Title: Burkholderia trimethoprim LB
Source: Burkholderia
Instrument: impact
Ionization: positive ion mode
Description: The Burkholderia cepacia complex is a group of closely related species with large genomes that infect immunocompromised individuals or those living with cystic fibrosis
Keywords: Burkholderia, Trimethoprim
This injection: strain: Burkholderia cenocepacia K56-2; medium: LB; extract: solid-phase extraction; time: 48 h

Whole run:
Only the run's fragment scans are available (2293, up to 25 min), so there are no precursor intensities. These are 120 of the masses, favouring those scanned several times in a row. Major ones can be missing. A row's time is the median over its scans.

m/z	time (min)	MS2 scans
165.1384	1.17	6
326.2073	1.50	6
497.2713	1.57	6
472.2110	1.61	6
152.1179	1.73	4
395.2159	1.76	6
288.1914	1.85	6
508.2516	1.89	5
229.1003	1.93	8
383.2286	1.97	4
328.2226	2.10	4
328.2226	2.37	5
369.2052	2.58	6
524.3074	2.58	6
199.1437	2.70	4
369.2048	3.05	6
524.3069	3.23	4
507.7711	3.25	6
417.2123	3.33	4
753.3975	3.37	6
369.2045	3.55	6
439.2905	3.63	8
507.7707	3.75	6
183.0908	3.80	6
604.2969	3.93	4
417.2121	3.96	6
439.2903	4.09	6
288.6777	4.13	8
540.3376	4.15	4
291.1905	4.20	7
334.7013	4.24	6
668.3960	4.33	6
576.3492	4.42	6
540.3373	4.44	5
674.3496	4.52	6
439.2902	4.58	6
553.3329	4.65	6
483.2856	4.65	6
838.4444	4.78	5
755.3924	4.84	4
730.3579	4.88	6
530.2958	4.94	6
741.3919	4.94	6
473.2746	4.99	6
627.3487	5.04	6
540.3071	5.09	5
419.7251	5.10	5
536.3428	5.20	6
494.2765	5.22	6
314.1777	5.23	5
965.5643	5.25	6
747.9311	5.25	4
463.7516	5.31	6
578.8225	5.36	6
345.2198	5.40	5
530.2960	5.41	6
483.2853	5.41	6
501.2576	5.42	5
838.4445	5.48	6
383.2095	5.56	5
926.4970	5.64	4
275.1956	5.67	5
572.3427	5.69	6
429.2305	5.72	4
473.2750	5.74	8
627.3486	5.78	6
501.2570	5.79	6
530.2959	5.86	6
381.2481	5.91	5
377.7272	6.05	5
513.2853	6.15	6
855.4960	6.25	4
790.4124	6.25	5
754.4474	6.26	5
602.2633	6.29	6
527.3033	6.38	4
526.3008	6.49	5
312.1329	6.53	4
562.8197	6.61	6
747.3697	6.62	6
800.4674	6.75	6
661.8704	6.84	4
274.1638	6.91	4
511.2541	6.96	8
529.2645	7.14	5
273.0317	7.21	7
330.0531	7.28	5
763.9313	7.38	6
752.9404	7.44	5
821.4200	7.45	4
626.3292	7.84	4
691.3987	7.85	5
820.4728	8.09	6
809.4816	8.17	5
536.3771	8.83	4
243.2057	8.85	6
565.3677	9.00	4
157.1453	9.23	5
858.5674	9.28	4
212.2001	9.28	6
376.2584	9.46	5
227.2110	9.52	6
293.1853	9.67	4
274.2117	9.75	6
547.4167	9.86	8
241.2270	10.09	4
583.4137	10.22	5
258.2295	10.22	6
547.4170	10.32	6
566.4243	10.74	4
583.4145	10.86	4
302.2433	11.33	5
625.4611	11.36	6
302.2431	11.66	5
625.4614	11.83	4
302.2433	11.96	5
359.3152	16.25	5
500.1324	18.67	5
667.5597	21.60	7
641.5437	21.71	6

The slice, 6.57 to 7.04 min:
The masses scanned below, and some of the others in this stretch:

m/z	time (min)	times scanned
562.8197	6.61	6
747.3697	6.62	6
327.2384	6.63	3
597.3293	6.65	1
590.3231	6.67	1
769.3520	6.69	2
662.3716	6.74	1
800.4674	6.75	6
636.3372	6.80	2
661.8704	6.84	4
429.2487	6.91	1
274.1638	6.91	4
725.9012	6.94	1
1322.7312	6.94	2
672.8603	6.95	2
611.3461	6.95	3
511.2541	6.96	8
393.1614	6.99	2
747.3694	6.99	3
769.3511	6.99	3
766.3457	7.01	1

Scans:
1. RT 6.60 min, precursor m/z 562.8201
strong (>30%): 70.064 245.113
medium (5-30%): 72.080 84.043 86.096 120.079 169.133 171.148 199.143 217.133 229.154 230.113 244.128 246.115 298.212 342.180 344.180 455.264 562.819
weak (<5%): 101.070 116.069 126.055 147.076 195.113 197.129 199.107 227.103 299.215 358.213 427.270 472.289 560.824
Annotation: Fragments with one fitting formula: 120.079 C8H10N+, 86.096 C5H12N+, 84.043 C4H6NO+, 72.080 C4H10N+, 70.064 C4H8N+. Commonly read as 70.064 (proline immonium), though other structures fit. Formula: undetermined. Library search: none.

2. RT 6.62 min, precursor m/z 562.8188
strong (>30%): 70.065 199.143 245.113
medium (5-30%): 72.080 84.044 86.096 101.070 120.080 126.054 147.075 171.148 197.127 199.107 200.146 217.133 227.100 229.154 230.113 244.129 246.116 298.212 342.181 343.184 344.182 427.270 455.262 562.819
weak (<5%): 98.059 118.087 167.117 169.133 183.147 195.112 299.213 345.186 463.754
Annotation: Fragments with one fitting formula: 147.075 C5H11N2O3+, 120.080 C8H10N+, 101.070 C4H9N2O+, 86.096 C5H12N+, 84.044 C4H6NO+, 72.080 C4H10N+, 70.065 C4H8N+. Commonly read as 70.065 (proline immonium), though other structures fit. Formula: undetermined. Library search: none.

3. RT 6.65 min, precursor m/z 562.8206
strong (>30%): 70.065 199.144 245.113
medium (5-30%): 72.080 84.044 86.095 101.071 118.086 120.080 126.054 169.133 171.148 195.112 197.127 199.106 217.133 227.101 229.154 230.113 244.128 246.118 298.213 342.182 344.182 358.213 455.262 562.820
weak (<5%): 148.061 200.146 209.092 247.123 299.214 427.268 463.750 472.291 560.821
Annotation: Fragments with one fitting formula: 169.133 C9H17N2O+, 120.080 C8H10N+, 118.086 C5H12NO2+, 101.071 C4H9N2O+, 86.095 C5H12N+, 84.044 C4H6NO+, 72.080 C4H10N+, 70.065 C4H8N+. Commonly read as 70.065 (proline immonium), though other structures fit. Formula: undetermined. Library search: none.

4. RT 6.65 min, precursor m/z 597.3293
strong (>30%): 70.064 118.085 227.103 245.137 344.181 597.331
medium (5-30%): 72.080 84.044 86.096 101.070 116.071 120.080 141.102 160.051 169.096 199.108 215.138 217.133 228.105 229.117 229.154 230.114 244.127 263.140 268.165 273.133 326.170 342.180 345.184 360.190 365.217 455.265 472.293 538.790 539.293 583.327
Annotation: Fragments with one fitting formula: 141.102 C7H13N2O+, 120.080 C8H10N+, 118.085 C5H12NO2+, 116.071 C5H10NO2+, 101.070 C4H9N2O+, 86.096 C5H12N+, 84.044 C4H6NO+, 72.080 C4H10N+, 70.064 C4H8N+. Commonly read as 120.080 (phenylalanine immonium), 86.096 (leucine or isoleucine immonium), 70.064 (proline immonium), though other structures fit. Formula: undetermined. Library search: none.

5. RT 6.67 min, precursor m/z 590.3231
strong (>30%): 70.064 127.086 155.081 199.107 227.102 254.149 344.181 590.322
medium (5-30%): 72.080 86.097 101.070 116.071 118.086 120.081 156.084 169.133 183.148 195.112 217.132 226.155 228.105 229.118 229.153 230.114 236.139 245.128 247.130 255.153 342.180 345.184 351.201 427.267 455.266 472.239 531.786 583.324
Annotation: Fragments with one fitting formula: 169.133 C9H17N2O+, 120.081 C8H10N+, 118.086 C5H12NO2+, 116.071 C5H10NO2+, 101.070 C4H9N2O+, 86.097 C5H12N+, 72.080 C4H10N+, 70.064 C4H8N+. Commonly read as 120.081 (phenylalanine immonium), 86.097 (leucine or isoleucine immonium), 70.064 (proline immonium), though other structures fit. Formula: undetermined. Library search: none.

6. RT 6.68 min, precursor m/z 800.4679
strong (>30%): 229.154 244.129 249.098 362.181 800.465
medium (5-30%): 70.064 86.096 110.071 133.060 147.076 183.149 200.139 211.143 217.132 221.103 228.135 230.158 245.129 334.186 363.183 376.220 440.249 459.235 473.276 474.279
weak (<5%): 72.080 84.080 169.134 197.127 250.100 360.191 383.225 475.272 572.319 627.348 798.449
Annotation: Fragments with one fitting formula: 169.134 C9H17N2O+, 147.076 C5H11N2O3+, 86.096 C5H12N+, 84.080 C5H10N+, 72.080 C4H10N+, 70.064 C4H8N+. Commonly read as 70.064 (proline immonium), though other structures fit. Formula: undetermined. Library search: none.

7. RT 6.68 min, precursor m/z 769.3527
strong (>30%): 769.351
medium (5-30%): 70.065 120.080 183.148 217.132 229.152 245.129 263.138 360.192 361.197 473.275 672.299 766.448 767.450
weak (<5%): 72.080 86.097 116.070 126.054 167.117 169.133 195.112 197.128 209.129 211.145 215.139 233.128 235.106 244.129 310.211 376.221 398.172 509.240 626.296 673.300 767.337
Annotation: Likely formula C39H50N6O9 ([M+Na]+, ion C39H50N6NaO9+). Class: Polypeptides. This ion alone may not settle the call.
Peaks:
  769.351 = precursor
  235.106 = C12H15N2O3+
  217.132 = C13H17N2O+
  195.112 = C10H15N2O2+
  183.148 = C10H19N2O+
  169.133 = C9H17N2O+
  167.117 = C9H15N2O+
  126.054 = C6H8NO2+
  120.080 = C8H10N+
  116.070 = C5H10NO2+
  86.097 = C5H12N+
  72.080 = C4H10N+
  70.065 = C4H8N+

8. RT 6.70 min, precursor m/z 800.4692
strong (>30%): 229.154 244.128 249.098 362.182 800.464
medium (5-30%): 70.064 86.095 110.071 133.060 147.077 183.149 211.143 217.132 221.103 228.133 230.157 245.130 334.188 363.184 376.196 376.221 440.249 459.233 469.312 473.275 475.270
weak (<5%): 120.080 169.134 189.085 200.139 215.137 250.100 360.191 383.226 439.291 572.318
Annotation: Fragments with one fitting formula: 120.080 C8H10N+, 86.095 C5H12N+, 70.064 C4H8N+. Commonly read as 86.095 (leucine or isoleucine immonium), 70.064 (proline immonium), though other structures fit. Formula: undetermined. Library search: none.

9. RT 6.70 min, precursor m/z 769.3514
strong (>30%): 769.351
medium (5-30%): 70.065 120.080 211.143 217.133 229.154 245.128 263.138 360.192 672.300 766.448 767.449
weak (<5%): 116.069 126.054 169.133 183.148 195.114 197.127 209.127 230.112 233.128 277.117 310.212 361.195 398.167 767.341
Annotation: Likely formula C39H50N6O9 ([M+Na]+, ion C39H50N6NaO9+). This ion alone may not settle the call.
Peaks:
  769.351 = precursor
  230.112 = C9H16N3O4+
  217.133 = C13H17N2O+
  211.143 = C11H19N2O2+
  209.127 = C11H17N2O2+
  197.127 = C10H17N2O2+
  183.148 = C10H19N2O+
  169.133 = C9H17N2O+
  126.054 = C6H8NO2+
  120.080 = C8H10N+
  116.069 = C5H10NO2+
  70.065 = C4H8N+

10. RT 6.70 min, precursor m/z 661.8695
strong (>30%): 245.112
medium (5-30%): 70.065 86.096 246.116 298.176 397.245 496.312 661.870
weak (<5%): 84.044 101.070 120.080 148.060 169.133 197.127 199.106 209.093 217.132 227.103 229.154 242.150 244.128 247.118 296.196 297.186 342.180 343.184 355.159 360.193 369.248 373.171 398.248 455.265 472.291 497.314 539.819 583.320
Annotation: Fragments with one fitting formula: 86.096 C5H12N+, 70.065 C4H8N+. Formula: undetermined. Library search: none.

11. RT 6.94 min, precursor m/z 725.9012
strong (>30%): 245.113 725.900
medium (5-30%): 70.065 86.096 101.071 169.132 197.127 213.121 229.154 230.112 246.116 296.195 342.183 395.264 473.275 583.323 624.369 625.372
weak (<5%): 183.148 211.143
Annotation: Fragments with one fitting formula: 101.071 C4H9N2O+, 86.096 C5H12N+, 70.065 C4H8N+. Commonly read as 70.065 (proline immonium), though other structures fit. Formula: undetermined. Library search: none.

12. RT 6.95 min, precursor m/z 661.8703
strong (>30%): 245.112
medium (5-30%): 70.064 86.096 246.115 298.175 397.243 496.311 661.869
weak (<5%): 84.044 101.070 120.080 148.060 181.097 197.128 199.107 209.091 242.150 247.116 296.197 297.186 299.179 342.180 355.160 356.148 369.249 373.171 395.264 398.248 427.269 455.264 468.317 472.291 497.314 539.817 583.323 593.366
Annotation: Fragments with one fitting formula: 86.096 C5H12N+, 70.064 C4H8N+. Formula: undetermined. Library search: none.

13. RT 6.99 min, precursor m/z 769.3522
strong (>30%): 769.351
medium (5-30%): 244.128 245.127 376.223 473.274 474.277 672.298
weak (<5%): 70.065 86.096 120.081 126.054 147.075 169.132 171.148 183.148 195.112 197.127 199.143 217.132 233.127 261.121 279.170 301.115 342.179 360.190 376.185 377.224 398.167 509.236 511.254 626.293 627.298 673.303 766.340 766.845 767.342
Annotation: Likely formula C39H50N6O9 ([M+Na]+, ion C39H50N6NaO9+). A better scan would help confirm this.
Peaks:
  769.351 = precursor
  261.121 = C14H17N2O3+
  245.127 = C14H17N2O2+
  233.127 = C13H17N2O2+
  217.132 = C13H17N2O+
  199.143 = C10H19N2O2+
  197.127 = C10H17N2O2+
  195.112 = C10H15N2O2+
  183.148 = C10H19N2O+
  171.148 = C9H19N2O+
  169.132 = C9H17N2O+
  147.075 = C5H11N2O3+
  126.054 = C6H8NO2+
  120.081 = C8H10N+
  86.096 = C5H12N+
  70.065 = C4H8N+

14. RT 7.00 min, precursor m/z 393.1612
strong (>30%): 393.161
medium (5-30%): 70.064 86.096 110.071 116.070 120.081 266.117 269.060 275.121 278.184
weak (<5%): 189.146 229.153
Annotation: Fragments with one fitting formula: 120.081 C8H10N+, 116.070 C5H10NO2+, 86.096 C5H12N+, 70.064 C4H8N+. Commonly read as 120.081 (phenylalanine immonium), 86.096 (leucine or isoleucine immonium), 70.064 (proline immonium), though other structures fit. Formula: undetermined. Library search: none.

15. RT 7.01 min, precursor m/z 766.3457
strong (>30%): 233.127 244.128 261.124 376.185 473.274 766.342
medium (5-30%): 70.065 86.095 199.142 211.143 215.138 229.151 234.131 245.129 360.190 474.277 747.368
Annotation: Ion formula probably C42H48N5O9+.
Peaks:
  766.342 = precursor
  376.185 = C19H26N3O5+
  360.190 = C19H26N3O4+
  261.124 = C14H17N2O3+
  244.128 = C10H18N3O4+
  233.127 = C13H17N2O2+
  215.138 = C10H19N2O3+
  211.143 = C11H19N2O2+
  199.142 = C10H19N2O2+
  86.095 = C5H12N+
  70.065 = C4H8N+

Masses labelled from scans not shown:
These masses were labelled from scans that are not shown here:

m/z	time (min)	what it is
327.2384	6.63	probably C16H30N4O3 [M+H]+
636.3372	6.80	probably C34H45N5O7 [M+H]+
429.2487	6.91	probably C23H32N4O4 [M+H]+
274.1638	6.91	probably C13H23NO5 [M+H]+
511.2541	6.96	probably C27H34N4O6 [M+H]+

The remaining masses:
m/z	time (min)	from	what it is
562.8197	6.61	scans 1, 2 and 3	no label
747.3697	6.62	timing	probably [M+H]+ of the molecule that gives 769.3520 (C39H50N6O9)
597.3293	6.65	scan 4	no label
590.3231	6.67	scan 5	no label
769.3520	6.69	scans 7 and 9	probably C39H50N6O9 [M+Na]+
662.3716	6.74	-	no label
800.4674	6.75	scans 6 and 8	no label
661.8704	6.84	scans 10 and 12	no label
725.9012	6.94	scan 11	no label
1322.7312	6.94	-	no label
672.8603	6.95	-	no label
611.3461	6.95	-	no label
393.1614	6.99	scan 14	no label
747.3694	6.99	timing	probably [M+H]+ of the molecule that gives 769.3511 (C39H50N6O9)
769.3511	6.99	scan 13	probably C39H50N6O9 [M+Na]+
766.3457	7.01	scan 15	tentatively C42H48N5O9+

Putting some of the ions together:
- At 6.69 min, 2 masses probably come from one molecule, C39H50N6O9: 769.3520 [M+Na]+ and 747.3697 [M+H]+.
- At 6.99 min, 2 masses probably come from one molecule, C39H50N6O9: 769.3511 [M+Na]+ and 747.3694 [M+H]+.